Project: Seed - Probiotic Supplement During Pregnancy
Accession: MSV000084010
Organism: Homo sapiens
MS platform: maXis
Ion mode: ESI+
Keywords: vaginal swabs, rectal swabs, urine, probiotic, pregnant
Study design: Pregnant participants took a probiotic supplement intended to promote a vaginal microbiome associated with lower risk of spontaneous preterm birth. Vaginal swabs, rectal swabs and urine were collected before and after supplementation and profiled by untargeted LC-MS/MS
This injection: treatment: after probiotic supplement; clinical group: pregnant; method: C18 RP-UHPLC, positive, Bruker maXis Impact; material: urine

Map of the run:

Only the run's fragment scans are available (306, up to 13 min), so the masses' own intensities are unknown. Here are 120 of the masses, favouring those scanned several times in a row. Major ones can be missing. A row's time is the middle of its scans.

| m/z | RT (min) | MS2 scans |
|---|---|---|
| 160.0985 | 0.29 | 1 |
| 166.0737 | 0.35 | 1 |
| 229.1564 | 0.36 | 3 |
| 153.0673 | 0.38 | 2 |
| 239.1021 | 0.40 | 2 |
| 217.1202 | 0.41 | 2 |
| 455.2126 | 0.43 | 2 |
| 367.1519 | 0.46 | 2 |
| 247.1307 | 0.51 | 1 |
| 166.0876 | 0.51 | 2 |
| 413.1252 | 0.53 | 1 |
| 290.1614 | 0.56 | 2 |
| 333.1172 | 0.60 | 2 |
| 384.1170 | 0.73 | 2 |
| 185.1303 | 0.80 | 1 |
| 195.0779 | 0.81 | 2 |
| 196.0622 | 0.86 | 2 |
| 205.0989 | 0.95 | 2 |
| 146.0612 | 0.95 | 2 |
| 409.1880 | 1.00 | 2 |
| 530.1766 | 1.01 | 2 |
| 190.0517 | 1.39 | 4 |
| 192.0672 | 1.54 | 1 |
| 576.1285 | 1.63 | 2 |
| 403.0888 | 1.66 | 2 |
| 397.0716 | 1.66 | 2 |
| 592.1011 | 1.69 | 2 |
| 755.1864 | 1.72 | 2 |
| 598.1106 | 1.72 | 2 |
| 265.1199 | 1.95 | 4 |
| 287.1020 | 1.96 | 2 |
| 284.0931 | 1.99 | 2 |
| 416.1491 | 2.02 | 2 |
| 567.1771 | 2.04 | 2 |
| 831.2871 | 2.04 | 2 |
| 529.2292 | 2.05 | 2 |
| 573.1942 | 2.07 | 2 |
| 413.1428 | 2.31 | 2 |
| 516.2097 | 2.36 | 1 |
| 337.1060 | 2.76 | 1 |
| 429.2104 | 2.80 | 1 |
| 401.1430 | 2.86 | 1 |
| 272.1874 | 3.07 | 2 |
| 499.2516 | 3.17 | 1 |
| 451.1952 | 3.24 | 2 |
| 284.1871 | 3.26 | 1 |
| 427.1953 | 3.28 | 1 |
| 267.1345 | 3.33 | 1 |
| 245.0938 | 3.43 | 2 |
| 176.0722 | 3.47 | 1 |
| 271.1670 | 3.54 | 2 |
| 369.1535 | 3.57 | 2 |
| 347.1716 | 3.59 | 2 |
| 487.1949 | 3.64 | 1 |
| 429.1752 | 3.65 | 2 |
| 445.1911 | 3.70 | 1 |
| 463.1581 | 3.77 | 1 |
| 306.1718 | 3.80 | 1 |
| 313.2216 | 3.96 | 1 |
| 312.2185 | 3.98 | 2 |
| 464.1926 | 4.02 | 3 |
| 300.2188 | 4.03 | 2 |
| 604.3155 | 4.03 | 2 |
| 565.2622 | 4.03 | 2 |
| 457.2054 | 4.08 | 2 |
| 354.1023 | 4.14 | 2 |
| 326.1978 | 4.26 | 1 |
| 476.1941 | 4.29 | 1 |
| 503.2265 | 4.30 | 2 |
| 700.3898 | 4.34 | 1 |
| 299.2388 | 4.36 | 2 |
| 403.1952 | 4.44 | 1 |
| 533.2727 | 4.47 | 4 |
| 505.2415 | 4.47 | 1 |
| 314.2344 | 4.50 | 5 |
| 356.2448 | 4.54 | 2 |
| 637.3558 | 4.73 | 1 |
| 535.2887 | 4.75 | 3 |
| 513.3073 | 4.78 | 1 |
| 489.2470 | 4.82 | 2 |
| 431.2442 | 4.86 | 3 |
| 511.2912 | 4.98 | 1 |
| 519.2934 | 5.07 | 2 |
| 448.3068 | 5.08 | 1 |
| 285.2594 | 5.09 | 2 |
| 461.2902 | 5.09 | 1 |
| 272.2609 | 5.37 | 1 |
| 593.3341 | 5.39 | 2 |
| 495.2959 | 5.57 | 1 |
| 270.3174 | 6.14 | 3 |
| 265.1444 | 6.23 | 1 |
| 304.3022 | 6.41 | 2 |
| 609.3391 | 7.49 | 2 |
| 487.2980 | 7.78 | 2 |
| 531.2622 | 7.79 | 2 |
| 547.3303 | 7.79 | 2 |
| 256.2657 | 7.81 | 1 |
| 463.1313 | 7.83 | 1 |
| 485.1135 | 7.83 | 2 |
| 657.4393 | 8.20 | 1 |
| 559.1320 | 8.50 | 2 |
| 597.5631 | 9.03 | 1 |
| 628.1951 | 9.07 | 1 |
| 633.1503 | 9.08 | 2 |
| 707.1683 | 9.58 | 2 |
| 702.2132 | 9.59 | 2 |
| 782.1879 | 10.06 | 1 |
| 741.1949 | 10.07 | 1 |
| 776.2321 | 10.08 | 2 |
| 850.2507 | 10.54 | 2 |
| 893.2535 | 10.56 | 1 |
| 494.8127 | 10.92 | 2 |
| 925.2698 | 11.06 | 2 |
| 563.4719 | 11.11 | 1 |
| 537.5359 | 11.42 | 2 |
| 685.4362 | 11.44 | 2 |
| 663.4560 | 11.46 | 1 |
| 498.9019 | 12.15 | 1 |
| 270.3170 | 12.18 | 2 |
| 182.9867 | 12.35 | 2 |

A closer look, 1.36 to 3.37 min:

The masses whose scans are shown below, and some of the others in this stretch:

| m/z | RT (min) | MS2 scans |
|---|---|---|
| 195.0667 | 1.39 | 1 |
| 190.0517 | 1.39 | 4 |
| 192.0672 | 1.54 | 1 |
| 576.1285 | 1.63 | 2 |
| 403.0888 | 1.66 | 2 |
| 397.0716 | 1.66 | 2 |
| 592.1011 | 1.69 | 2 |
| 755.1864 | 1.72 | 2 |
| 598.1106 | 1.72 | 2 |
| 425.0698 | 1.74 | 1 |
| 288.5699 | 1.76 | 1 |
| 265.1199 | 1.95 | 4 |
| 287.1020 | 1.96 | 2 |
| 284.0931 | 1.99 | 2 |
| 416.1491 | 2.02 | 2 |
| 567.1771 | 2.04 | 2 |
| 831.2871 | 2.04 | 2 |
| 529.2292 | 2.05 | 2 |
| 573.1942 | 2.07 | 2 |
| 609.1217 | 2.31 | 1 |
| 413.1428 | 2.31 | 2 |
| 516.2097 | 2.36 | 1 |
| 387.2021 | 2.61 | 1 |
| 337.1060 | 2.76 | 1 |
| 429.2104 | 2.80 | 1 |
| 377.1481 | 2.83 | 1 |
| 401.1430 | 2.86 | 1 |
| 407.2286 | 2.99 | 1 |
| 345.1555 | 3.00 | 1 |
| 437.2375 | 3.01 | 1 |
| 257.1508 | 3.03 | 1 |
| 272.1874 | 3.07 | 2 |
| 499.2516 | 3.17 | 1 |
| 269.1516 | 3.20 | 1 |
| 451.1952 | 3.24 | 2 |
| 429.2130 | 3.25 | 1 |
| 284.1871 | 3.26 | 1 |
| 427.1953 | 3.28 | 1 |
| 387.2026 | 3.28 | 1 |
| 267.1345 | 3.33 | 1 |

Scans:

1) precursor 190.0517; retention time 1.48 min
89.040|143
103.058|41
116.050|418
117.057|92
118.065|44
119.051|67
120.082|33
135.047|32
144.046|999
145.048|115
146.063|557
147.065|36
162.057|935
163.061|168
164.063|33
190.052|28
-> [M+H]+ of C10H7NO3, probably Kynurenic acid, O=C(O)c1cc(=O)c2ccccc2[nH]1.
Annotated peaks:
- 89.040 C7H5+
- 116.050 C8H6N+ (C2H2O3 lost)
- 118.065 C8H8N+ (C2O3 lost)
- 119.051 C8H7O+ (C2HNO2 lost)
- 144.046 C9H6NO+ (CH2O2 lost)
- 162.057 C9H8NO2+ (CO lost)
- 190.052 precursor
Ranked candidates for C10H7NO3 [M+H]+:
- Kynurenic acid, O=C(O)c1cc(=O)c2ccccc2[nH]1 (0.75)
- 8-hydroxy-2-quinolinecarboxylic acid, O=C(O)c1ccc2cccc(O)c2n1 (0.05)
- none of these (0.20)

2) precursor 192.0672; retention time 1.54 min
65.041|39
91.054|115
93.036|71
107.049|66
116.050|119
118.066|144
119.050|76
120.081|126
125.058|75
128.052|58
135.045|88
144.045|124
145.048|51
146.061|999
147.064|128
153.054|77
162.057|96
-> Tentatively 5-hydroxyindole-3-acetic acid, O=C(O)Cc1c[nH]c2ccc(O)cc12 (C10H9NO3, [M+H]+).
Annotated peaks:
- 91.054 C7H7+
- 93.036 C6H5O+ (C4H5NO2 lost)
- 107.049 C7H7O+ (C3H3NO2 lost)
- 116.050 C8H6N+ (C2H4O3 lost)
- 118.066 C8H8N+ (C2H2O3 lost)
- 119.050 C8H7O+ (C2H3NO2 lost)
- 120.081 C8H10N+ (C2O3 lost)
- 128.052 C9H6N+ (CH2O2 + H2O lost)
- 135.045 C8H7O2+ (C2H3NO lost)
- 144.045 C9H6NO+ (CH4O2 lost)
- 146.061 C9H8NO+ (CH2O2 lost)
- 153.054 C8H9O3+ (C2HN lost)
- 162.057 C9H8NO2+ (CH2O lost)
Ranked candidates for C10H9NO3 [M+H]+:
- 5-hydroxyindole-3-acetic acid, O=C(O)Cc1c[nH]c2ccc(O)cc12 (0.61)
- none of these (0.39)

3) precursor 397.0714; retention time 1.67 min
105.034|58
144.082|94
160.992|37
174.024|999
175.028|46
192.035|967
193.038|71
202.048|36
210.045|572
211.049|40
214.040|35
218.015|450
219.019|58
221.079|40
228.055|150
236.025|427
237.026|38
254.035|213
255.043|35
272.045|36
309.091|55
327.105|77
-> Tentative formulas, best first: C16H17N2O8S+ 0.14.

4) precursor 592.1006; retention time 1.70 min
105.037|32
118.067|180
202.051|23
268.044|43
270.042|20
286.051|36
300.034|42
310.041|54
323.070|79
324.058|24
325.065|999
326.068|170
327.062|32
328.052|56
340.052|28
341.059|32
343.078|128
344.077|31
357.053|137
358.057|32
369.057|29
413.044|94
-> Tentative formulas, best first: C22H26NO16S+ 0.42; C25H22NO16+ 0.11. Fragments with one fitting formula: 118.067 C8H8N+.

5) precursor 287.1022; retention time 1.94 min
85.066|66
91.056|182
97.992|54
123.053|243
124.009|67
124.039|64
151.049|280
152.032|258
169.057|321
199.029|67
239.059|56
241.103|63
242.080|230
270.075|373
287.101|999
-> Phenylacetylglutamine, NC(=O)CCC(NC(=O)Cc1ccccc1)C(=O)O; C13H16N2O4, [M+Na]+. No standard was run. Likely class: Carboxylic acids and derivatives.
Annotated peaks:
- 85.066 C5H9O+
- 91.056 C7H7+ benzyl/tropylium
- 123.053 C4H8N2NaO+
- 151.049 C5H8N2NaO2+
- 152.032 C5H7NNaO3+
- 242.080 C12H13NNaO3+ (CH3NO lost)
- 270.075 C13H13NNaO4+ (NH3 lost)
- 287.101 precursor
Ranked candidates for C13H16N2O4 [M+Na]+:
- Phenylacetylglutamine, NC(=O)CCC(NC(=O)Cc1ccccc1)C(=O)O (0.93)
- none of these (0.07)

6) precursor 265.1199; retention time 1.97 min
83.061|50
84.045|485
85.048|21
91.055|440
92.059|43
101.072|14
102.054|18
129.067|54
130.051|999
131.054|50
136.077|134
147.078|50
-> Appears at about the same time as scan 5, and together they fit one molecule, C13H16N2O4, as [M+Na]+ there and [M+H]+ here. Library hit: Phenylacetylglutamine; C13H16N2O4; [M+H]+; NC(=O)CCC(NC(=O)Cc1ccccc1)C(=O)O.
Annotated peaks:
- 83.061 C4H7N2+
- 84.045 C4H6NO+
- 91.055 C7H7+ benzyl/tropylium
- 129.067 C5H9N2O2+
- 130.051 C5H8NO3+
- 136.077 C8H10NO+
- 147.078 C5H11N2O3+

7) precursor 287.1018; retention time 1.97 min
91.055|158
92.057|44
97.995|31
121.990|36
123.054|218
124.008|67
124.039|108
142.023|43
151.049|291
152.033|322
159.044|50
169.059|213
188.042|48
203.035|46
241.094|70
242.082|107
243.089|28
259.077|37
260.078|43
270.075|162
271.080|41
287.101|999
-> Phenylacetylglutamine, NC(=O)CCC(NC(=O)Cc1ccccc1)C(=O)O; C13H16N2O4, [M+Na]+. No standard was run. Likely class: Carboxylic acids and derivatives.
Annotated peaks:
- 91.055 C7H7+ benzyl/tropylium
- 123.054 C4H8N2NaO+
- 151.049 C5H8N2NaO2+
- 152.033 C5H7NNaO3+
- 169.059 C5H10N2NaO3+
- 241.094 C12H14N2NaO2+ (CH2O2 lost)
- 242.082 C12H13NNaO3+ (CH3NO lost)
- 270.075 C13H13NNaO4+ (NH3 lost)
- 287.101 precursor
Ranked candidates for C13H16N2O4 [M+Na]+:
- Phenylacetylglutamine, NC(=O)CCC(NC(=O)Cc1ccccc1)C(=O)O (0.95)
- none of these (0.05)

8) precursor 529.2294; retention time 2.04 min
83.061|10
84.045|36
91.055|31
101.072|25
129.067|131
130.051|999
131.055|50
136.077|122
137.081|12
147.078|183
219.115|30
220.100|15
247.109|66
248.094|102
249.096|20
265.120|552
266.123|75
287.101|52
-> Ion formula C26H33N4O8+; adduct and structure open.
Annotated peaks:
- 129.067 C5H9N2O2+
- 130.051 C5H8NO3+
- 136.077 C8H10NO+
- 147.078 C5H11N2O3+
- 247.109 C13H15N2O3+
- 248.094 C13H14NO4+
- 265.120 C13H17N2O4+
- 287.101 C10H15N4O6+

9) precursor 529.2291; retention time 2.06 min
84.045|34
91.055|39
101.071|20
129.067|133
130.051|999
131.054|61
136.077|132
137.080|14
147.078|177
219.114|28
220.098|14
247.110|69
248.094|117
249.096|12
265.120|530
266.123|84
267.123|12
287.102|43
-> Ion formula C26H33N4O8+; adduct and structure open. Likely class: Carboxylic acids and derivatives.
Annotated peaks:
- 129.067 C5H9N2O2+
- 130.051 C5H8NO3+
- 136.077 C8H10NO+
- 147.078 C5H11N2O3+
- 247.110 C13H15N2O3+
- 248.094 C13H14NO4+
- 265.120 C13H17N2O4+

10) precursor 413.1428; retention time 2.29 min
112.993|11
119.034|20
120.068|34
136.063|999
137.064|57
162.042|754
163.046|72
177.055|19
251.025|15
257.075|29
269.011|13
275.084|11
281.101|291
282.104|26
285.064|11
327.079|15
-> N6-Threonylcarbamoyladenosine, C15H20N6O8, [M+H]+, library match (level 2). SMILES CC(O)C(NC(=O)Nc1ncnc2c1ncn2C1OC(CO)C(O)C1O)C(=O)O.
Annotated peaks:
- 119.034 C4H7O4+
- 120.068 C4H10NO3+
- 281.101 C10H13N6O4+

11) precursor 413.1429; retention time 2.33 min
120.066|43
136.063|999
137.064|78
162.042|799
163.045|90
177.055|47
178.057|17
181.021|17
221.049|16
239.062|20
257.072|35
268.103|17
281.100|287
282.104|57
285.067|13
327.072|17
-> C15H20N6O8, seen as [M+H]+. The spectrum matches N6-Threonylcarbamoyladenosine, OC(C)C(NC(=O)Nc1ncnc2c1ncn2C1OC(CO)C(O)C1O)C(=O)O (MSI level 2). (Nucleosides, nucleotides, and analogues > Purine nucleosides).
Annotated peaks:
- 120.066 C4H10NO3+

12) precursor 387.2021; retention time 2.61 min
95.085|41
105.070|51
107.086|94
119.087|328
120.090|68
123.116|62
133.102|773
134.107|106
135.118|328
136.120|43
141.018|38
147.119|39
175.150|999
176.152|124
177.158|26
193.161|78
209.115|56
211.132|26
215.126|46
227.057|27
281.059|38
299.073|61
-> Ion C19H31O8+, likely [M+H]+ of C19H30O8; structure open.
Annotated peaks:
- 95.085 C7H11+
- 105.070 C8H9+
- 107.086 C8H11+
- 119.087 C9H11+
- 123.116 C9H15+
- 133.102 C10H13+
- 135.118 C10H15+
- 175.150 C13H19+
- 193.161 C13H21O+

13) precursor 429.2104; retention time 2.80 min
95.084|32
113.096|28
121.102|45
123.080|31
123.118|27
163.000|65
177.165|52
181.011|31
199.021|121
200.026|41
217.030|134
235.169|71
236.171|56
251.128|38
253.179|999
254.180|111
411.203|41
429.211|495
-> Best ion formula, uncertain: C19H34NaO9+. This ion alone may not settle the call.
Annotated peaks:
- 121.102 C9H13+
- 177.165 C13H21+
- 253.179 C13H26NaO3+
- 411.203 C19H32NaO8+ (H2O lost)
- 429.211 precursor

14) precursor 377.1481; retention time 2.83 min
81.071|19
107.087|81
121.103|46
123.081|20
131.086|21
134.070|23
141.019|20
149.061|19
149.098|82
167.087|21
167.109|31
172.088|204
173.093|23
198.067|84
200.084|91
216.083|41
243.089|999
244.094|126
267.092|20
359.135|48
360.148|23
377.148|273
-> Riboflavin, Cc1cc2nc3c(=O)[nH]c(=O)nc-3n(CC(O)C(O)C(O)CO)c2cc1C; C17H20N4O6, [M+H]+. No standard was run. Likely class: Pteridines and derivatives.
Annotated peaks:
- 107.087 C8H11+
- 121.103 C9H13+
- 149.098 C10H13O+
- 172.088 C10H10N3+
- 198.067 C11H8N3O+
- 200.084 C11H10N3O+
- 216.083 C16H10N+
- 359.135 C17H19N4O5+ (H2O lost)
- 377.148 precursor
Ranked candidates for C17H20N4O6 [M+H]+:
- Riboflavin, Cc1cc2nc3c(=O)[nH]c(=O)nc-3n(CC(O)C(O)C(O)CO)c2cc1C (0.93)
- none of these (0.07)

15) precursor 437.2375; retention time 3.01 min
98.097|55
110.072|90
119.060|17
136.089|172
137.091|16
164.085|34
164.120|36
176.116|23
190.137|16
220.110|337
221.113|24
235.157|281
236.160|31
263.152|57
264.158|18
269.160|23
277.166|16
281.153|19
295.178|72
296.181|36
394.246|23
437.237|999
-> Tentatively Nonaethylene glycol, OCCOCCOCCOCCOCCOCCOCCOCCOCCO (C18H38O10, [M+Na]+). This ion alone may not settle the call.
Annotated peaks:
- 235.157 C11H23O5+
- 263.152 C12H23O6+
- 269.160 C11H25O7+
- 277.166 C13H25O6+
- 295.178 C13H27O7+
- 437.237 precursor

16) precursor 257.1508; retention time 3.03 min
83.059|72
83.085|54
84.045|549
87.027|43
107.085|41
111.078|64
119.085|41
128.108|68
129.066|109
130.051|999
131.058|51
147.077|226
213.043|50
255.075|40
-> Ion C12H21N2O4+, likely [M+H]+ of C12H20N2O4; structure open. Likely class: Carboxylic acids and derivatives.
Annotated peaks:
- 83.085 C6H11+
- 84.045 C4H6NO+
- 107.085 C8H11+
- 119.085 C9H11+
- 128.108 C7H14NO+
- 129.066 C5H9N2O2+
- 130.051 C5H8NO3+
- 147.077 C5H11N2O3+
Ranked candidates for C12H20N2O4 [M+H]+:
- N(2)-[(2E)-3-methylhex-2-enoyl]-glutamine, CCCC(C)=CC(=O)NC(CCC(N)=O)C(=O)O (0.17)
- 5-amino-2-(hept-2-enoylamino)-5-oxopentanoic acid, CCCCC=CC(=O)NC(CCC(N)=O)C(=O)O (in silico) (0.06)
- none of these (0.77)

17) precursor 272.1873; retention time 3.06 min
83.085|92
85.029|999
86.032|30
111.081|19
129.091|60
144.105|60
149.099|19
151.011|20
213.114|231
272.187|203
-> Fragments are those of a acylcarnitine. Mass fits CAR 7:1, C14H25NO4, as [M+H]+.
Annotated peaks:
- 83.085 C6H11+
- 85.029 C4H5O2+
- 129.091 C7H13O2+
- 144.105 C7H14NO2+
- 213.114 C11H17O4+ (C3H9N lost)
- 272.187 precursor

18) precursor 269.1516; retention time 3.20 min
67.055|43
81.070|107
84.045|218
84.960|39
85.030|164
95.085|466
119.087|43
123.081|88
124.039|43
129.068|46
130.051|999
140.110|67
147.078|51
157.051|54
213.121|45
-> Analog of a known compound (CCCC=CC(=O)NC(CCC(N)=O)C(=O)O); mass difference +26.0157, +C2H2. So [M+H]+ of C13H20N2O4. The link is tentative.
Annotated peaks:
- 84.045 C4H6NO+
- 85.030 C4H5O2+
- 95.085 C7H11+
- 123.081 C8H11O+
- 129.068 C5H9N2O2+
- 130.051 C5H8NO3+
- 140.110 C8H14NO+
- 147.078 C5H11N2O3+

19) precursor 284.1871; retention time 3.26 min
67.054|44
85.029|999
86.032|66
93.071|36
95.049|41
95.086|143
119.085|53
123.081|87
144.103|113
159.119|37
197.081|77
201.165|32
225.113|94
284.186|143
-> Lipid: CAR 8:2 (C15H25NO4, [M+H]+). Double-bond position and branching are not determined.
Annotated peaks:
- 67.054 C5H7+
- 85.029 C4H5O2+
- 95.049 C6H7O+
- 95.086 C7H11+
- 119.085 C9H11+
- 123.081 C8H11O+
- 144.103 C7H14NO2+
- 197.081 C10H13O4+ (C5H13N lost)
- 225.113 C12H17O4+ (C3H9N lost)
- 284.186 precursor

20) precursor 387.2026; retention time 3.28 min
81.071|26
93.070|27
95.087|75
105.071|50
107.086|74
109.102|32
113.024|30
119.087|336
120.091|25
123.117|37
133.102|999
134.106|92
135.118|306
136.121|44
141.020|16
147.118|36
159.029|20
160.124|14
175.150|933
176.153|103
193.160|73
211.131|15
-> Ion C19H31O8+, likely [M+H]+ of C19H30O8; structure open.
Annotated peaks:
- 95.087 C7H11+
- 105.071 C8H9+
- 107.086 C8H11+
- 119.087 C9H11+
- 133.102 C10H13+
- 135.118 C10H15+
- 175.150 C13H19+
- 193.160 C13H21O+

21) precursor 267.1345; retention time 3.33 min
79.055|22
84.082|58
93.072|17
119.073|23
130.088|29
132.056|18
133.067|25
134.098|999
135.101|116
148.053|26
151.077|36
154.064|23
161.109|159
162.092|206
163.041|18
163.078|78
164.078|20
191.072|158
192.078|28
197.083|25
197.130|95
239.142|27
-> Ion C13H19N2O4+, likely [M+H]+ of C13H18N2O4; structure open. This scan alone may not settle the call.
Annotated peaks:
- 84.082 C5H10N+
- 134.098 C9H12N+
- 161.109 C10H13N2+
- 162.092 C10H12NO+
- 163.078 C10H11O2+
- 191.072 C11H11O3+ (C2H8N2O lost)
- 197.130 C10H17N2O2+ (C3H2O2 lost)
Ranked candidates for C13H18N2O4 [M+H]+:
- CC(=O)NC(CCCCn1cccc1C=O)C(=O)O (in silico) (0.16)
- none of these (0.84)

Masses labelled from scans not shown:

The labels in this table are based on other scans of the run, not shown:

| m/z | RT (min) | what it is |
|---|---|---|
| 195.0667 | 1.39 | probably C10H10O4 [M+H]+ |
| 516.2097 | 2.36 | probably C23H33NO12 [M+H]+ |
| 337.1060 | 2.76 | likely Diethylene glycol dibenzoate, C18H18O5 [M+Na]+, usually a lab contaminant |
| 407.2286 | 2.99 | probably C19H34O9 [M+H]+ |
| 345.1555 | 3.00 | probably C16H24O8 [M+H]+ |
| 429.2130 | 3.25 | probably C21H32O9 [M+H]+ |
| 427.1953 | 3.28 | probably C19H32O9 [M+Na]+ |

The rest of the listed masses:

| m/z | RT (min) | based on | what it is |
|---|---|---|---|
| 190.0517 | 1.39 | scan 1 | likely Kynurenic acid, C10H7NO3 [M+H]+ |
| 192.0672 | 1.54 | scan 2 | tentatively 5-hydroxyindole-3-acetic acid, C10H9NO3 [M+H]+ |
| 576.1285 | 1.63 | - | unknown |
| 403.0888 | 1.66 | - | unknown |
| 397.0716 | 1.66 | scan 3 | unknown |
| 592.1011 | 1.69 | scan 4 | unknown |
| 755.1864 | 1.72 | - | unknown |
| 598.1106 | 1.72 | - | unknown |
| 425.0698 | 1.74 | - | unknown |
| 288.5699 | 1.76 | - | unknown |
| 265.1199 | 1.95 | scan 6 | putatively Phenylacetylglutamine, C13H16N2O4 [M+H]+ |
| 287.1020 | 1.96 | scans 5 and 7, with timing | probably [M+Na]+ of the molecule that gives 265.1199 (putatively Phenylacetylglutamine) |
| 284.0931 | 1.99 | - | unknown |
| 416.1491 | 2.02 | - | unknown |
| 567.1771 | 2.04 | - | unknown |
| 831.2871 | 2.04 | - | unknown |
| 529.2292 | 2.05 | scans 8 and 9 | C26H33N4O8+ |
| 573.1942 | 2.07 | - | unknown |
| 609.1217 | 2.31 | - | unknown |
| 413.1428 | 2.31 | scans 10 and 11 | putatively N6-Threonylcarbamoyladenosine, C15H20N6O8 [M+H]+ |
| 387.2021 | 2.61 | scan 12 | probably C19H30O8 [M+H]+ |
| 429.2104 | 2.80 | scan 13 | tentatively C19H34NaO9+ |
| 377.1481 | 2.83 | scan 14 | Riboflavin, C17H20N4O6 [M+H]+ |
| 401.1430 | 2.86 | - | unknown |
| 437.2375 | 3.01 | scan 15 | tentatively Nonaethylene glycol, C18H38O10 [M+Na]+, usually a lab contaminant |
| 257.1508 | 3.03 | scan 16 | probably C12H20N2O4 [M+H]+ |
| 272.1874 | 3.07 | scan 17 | CAR 7:1, C14H25NO4 [M+H]+ |
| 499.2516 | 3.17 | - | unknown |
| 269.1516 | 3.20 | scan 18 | probably C13H20N2O4 [M+H]+ |
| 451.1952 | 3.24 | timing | probably [M+Na]+ of the molecule that gives 429.2130 (C21H32O9) |
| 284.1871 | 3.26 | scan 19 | CAR 8:2, C15H25NO4 [M+H]+ |
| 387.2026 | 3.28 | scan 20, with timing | probably [M+H-H2O]+ of the molecule that gives 427.1953 (C19H32O9) |
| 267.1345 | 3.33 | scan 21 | probably C13H18N2O4 [M+H]+ |

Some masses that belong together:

- At 1.95 min, 2 masses probably come from one molecule, putatively Phenylacetylglutamine (C13H16N2O4): 265.1199 [M+H]+ and 287.1020 [M+Na]+.
- At 3.25 min, 2 masses probably come from one molecule, C21H32O9: 429.2130 [M+H]+ and 451.1952 [M+Na]+.
- At 3.28 min, 2 masses probably come from one molecule, C19H32O9: 427.1953 [M+Na]+ and 387.2026 [M+H-H2O]+.